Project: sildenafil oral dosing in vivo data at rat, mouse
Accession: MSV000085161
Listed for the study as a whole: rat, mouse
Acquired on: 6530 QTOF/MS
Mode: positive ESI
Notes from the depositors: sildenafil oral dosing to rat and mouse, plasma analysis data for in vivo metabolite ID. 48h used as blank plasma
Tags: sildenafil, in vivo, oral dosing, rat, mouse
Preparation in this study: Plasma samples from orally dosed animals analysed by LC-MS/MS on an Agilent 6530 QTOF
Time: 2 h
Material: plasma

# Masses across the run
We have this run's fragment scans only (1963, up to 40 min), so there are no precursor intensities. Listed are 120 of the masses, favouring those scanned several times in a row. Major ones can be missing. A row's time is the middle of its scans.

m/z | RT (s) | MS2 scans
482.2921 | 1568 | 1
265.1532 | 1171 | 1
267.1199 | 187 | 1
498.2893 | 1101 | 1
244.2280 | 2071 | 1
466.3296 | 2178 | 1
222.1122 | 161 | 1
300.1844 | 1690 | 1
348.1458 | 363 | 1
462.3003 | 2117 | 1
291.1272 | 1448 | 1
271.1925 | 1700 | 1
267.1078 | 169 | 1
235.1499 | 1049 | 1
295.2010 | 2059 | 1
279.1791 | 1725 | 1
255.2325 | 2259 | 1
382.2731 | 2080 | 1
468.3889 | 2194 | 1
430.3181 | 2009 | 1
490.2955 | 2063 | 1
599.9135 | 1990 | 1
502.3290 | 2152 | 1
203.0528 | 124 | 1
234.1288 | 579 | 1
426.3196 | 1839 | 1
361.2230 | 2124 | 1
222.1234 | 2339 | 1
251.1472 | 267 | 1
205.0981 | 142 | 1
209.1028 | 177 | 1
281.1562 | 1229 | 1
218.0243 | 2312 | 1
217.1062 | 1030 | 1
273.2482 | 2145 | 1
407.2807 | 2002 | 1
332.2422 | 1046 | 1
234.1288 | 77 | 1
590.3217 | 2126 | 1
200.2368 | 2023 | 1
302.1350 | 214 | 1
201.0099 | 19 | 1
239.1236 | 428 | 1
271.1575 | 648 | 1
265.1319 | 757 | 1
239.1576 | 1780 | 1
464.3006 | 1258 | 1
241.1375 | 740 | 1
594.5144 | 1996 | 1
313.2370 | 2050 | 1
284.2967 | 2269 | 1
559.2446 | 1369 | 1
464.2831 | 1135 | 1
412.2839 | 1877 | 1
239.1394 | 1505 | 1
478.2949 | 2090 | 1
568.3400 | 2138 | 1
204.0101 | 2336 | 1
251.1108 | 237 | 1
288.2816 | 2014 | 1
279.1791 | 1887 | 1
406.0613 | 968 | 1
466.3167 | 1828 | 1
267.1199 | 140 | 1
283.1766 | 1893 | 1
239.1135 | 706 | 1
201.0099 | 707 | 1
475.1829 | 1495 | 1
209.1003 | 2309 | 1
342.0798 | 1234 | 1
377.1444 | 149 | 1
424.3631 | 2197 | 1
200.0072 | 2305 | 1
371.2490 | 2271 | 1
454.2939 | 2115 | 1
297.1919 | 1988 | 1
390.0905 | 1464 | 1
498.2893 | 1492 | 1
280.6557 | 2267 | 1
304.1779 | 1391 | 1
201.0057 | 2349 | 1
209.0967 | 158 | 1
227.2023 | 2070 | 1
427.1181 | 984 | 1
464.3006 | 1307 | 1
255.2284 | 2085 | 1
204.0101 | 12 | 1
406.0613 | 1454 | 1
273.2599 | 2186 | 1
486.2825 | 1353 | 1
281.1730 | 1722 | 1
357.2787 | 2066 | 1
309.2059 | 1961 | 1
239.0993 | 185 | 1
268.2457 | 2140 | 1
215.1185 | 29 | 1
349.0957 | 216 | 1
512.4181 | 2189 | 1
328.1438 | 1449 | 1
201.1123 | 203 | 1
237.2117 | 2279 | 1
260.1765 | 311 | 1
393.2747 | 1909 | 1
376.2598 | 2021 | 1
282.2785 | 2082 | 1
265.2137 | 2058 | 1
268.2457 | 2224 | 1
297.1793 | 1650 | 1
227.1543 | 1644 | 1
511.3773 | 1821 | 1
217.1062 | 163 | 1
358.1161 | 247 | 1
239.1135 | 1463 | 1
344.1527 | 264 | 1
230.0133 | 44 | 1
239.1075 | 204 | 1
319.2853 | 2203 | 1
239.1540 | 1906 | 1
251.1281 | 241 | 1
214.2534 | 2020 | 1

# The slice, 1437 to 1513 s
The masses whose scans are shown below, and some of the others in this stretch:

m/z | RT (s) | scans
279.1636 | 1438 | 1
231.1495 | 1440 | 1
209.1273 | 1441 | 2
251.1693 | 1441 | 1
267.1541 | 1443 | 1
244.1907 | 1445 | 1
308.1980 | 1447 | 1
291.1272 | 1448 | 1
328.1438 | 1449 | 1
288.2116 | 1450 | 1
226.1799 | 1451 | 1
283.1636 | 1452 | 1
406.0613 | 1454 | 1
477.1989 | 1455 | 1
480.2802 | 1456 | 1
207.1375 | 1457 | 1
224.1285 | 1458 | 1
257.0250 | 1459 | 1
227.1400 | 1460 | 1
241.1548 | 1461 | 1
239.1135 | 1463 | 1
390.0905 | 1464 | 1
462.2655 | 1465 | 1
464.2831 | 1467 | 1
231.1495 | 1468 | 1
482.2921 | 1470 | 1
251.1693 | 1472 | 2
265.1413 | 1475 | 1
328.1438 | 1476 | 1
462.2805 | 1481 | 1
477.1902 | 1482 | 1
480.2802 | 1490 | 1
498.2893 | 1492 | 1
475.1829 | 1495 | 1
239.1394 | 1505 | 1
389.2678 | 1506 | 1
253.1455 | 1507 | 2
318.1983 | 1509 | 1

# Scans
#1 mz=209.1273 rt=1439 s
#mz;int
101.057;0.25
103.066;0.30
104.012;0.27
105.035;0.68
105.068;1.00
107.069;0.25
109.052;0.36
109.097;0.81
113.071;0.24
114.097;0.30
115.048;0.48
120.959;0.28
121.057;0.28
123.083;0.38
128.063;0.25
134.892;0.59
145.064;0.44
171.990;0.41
The ion at 105.068 would be the monomer if this is a proton-bound dimer. Small ions: 113.071 C5H9N2O+.

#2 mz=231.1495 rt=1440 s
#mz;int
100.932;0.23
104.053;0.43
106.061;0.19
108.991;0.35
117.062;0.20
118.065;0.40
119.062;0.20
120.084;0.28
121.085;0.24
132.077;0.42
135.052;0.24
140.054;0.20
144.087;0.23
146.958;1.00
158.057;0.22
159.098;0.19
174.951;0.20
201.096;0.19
Small ions: 118.065 C8H8N+.

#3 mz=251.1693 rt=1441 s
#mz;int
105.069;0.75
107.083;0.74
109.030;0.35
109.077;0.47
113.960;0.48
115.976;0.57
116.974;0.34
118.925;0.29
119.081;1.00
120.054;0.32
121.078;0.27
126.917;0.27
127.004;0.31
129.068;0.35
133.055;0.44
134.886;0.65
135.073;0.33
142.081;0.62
Small ions: 119.081 C4H11N2O2+.

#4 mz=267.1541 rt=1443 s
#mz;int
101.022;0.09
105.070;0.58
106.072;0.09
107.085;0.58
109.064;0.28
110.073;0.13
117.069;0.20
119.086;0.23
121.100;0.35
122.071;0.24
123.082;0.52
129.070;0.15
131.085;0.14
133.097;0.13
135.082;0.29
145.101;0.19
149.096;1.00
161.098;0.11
Small ions: 145.101 C11H13+, 135.082 C9H11O+, 122.071 C6H8N3+, 119.086 C9H11+, 105.070 C8H9+.

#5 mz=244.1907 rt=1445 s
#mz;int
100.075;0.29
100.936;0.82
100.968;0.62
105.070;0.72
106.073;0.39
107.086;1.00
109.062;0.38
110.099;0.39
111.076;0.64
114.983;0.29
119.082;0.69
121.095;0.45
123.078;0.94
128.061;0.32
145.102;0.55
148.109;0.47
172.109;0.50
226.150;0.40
Best ion formula, uncertain: C13H26NO3+. Some main peaks are unassigned, so the spectrum may be mixed.

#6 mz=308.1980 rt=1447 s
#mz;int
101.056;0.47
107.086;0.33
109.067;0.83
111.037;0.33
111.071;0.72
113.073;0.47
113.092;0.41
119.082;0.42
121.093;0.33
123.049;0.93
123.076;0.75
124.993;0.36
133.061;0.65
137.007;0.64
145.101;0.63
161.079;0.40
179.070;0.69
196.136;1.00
Small ions: 145.101 C11H13+, 107.086 C8H11+.

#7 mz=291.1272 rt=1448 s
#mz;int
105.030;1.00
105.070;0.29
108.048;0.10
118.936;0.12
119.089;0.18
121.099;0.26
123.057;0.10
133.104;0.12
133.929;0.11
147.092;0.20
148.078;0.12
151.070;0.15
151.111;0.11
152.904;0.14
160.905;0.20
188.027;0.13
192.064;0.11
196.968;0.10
Small ions: 105.070 C8H9+.

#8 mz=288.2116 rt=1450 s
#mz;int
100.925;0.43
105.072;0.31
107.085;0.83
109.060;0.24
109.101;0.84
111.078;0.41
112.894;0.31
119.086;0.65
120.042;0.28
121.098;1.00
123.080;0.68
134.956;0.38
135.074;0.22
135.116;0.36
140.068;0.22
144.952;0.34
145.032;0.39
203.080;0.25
Small ions: 109.101 C8H13+.

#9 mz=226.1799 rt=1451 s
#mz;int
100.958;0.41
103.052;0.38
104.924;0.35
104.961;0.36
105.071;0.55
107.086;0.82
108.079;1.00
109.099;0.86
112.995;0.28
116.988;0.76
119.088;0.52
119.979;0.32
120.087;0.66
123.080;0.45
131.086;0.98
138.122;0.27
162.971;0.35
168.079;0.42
Best ion formula, uncertain: C13H24NO2+. Some main peaks are unassigned, so the spectrum may be mixed.

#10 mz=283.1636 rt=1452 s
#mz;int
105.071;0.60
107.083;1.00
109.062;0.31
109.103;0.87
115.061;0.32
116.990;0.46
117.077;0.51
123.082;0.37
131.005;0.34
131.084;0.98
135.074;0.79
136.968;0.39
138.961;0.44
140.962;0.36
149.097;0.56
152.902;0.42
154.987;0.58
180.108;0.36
Unknown.

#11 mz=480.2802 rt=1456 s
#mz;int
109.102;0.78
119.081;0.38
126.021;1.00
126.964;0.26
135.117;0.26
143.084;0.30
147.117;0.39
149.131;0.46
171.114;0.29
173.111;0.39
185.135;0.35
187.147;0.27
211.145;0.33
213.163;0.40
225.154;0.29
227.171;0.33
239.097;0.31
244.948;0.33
Best ion formula, uncertain: C26H42NO5S+.

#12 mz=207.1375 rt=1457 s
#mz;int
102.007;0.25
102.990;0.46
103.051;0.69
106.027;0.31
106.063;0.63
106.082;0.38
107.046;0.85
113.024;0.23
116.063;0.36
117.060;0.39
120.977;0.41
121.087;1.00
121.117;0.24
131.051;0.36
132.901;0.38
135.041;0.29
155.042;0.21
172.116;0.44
Unassigned.

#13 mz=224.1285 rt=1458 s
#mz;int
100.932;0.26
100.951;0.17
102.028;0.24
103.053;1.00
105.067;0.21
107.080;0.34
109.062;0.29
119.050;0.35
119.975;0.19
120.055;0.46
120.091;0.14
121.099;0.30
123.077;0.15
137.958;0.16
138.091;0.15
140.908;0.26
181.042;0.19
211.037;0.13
Best ion formula, uncertain: C12H18NO3+. Some main peaks are unassigned, so the spectrum may be mixed.

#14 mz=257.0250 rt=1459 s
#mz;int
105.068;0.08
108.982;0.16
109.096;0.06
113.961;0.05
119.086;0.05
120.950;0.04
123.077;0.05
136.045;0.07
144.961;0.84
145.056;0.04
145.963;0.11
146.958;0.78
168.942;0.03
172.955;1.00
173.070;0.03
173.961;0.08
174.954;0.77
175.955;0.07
Likely inorganic or metal-containing ion.

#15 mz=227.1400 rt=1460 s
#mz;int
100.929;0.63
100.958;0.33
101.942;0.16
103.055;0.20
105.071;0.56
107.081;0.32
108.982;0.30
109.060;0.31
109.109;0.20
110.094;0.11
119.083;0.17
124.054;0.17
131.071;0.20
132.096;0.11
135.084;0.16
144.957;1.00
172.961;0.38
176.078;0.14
Small ions: 131.071 C6H11O3+, 107.081 C3H11N2O2+, 103.055 C8H7+.

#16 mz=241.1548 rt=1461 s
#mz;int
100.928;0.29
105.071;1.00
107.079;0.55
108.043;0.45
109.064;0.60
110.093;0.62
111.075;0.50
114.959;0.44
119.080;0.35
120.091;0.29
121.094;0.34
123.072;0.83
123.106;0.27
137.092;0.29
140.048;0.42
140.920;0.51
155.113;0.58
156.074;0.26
Best ion formula, uncertain: C12H21N2O3+. A better scan would help confirm this. Some main peaks are unassigned, so the spectrum may be mixed.

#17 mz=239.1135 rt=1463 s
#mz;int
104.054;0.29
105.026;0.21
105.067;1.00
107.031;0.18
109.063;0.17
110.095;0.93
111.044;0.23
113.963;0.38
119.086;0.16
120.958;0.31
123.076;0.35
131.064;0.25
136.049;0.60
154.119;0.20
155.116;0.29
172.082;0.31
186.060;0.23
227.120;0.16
No confident match or formula.

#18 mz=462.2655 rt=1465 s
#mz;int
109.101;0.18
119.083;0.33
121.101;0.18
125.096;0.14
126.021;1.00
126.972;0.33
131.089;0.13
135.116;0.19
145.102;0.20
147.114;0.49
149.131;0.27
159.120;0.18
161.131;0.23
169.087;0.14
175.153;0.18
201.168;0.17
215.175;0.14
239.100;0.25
Small ions: 145.102 C11H13+, 135.116 C10H15+, 121.101 C9H13+, 109.101 C8H13+.

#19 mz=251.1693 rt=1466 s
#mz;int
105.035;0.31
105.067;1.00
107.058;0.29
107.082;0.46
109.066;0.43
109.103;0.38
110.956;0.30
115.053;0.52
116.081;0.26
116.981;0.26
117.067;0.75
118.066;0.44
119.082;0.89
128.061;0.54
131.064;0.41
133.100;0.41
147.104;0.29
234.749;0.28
Small ions: 116.081 C4H10N3O+.

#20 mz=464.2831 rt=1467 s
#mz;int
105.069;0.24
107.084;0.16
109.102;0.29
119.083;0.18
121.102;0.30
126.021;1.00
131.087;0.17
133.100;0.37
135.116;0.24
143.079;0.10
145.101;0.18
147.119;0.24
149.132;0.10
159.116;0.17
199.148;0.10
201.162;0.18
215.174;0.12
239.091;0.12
The ion is C26H42NO4S+. A better scan would help confirm this.

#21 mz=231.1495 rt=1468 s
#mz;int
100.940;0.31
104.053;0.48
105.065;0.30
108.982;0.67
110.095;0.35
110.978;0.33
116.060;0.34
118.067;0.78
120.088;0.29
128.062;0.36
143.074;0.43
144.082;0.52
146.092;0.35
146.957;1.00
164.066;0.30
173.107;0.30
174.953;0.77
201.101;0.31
Small ions: 144.082 C10H10N+.

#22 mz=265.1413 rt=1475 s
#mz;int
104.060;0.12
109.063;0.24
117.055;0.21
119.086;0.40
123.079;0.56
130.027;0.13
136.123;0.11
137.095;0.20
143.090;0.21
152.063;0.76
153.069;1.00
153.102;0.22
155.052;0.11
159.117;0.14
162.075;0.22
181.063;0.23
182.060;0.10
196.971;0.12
Small ions: 117.055 C5H9O3+.

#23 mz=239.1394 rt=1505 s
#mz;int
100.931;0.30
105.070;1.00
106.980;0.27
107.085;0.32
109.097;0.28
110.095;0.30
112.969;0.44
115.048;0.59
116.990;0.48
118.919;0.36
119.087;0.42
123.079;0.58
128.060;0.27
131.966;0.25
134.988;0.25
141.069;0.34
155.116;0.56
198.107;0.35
Best ion formula, uncertain: C12H19N2O3+. Some main peaks are unassigned, so the spectrum may be mixed.

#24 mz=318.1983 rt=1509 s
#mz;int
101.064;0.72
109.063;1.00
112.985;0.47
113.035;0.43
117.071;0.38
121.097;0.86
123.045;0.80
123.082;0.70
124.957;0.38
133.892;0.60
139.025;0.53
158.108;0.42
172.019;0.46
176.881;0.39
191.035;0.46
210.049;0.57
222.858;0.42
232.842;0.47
Small ions: 117.071 C9H9+.

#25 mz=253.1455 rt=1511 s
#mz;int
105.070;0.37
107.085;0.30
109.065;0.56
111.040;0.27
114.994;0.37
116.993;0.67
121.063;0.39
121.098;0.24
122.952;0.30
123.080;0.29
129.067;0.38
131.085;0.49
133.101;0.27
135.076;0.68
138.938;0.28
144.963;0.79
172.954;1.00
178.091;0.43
Best ion formula, uncertain: C14H21O4+. The call may need more than this one scan. Some main peaks are unassigned, so the spectrum may be mixed.

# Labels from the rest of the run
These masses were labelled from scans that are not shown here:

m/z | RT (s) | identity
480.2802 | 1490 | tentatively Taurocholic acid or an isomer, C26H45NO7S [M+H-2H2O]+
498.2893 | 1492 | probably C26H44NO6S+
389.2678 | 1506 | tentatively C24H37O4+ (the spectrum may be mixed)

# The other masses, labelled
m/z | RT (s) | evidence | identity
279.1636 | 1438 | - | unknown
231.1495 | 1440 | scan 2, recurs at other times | unknown (perhaps background, or a peak's tail)
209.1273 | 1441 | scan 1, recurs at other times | unknown (perhaps background, or a peak's tail)
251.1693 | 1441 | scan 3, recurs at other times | unknown (perhaps background, or a peak's tail)
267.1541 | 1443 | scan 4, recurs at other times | unknown (perhaps background, or a peak's tail)
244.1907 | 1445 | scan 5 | tentatively C13H26NO3+ (the spectrum may be mixed)
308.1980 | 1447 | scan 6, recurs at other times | unknown (perhaps background, or a peak's tail)
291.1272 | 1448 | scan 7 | unknown
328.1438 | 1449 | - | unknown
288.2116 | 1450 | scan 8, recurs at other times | unknown (perhaps background, or a peak's tail)
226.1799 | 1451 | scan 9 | tentatively C13H24NO2+ (the spectrum may be mixed)
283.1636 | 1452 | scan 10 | unknown
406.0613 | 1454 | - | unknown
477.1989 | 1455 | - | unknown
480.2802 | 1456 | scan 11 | tentatively C26H42NO5S+
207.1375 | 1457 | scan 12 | unknown
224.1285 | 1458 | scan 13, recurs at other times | tentatively C12H18NO3+ (the spectrum may be mixed) (perhaps background, or a peak's tail)
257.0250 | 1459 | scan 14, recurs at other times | probably an inorganic or metal-containing ion (perhaps background, or a peak's tail)
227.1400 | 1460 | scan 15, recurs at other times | unknown (perhaps background, or a peak's tail)
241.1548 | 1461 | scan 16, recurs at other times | tentatively C12H21N2O3+ (the spectrum may be mixed) (perhaps background, or a peak's tail)
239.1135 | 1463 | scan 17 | unknown
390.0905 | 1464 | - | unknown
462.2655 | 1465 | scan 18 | unknown
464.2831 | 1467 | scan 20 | probably C26H42NO4S+
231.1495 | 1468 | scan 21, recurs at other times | unknown (perhaps background, or a peak's tail)
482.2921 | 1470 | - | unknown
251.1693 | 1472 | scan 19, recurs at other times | unknown (perhaps background, or a peak's tail)
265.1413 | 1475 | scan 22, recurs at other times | unknown (perhaps background, or a peak's tail)
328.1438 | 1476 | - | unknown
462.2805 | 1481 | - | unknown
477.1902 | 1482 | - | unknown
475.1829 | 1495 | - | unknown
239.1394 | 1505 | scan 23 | tentatively C12H19N2O3+ (the spectrum may be mixed)
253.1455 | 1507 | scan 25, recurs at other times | tentatively C14H21O4+ (the spectrum may be mixed) (perhaps background, or a peak's tail)
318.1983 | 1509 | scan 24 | unknown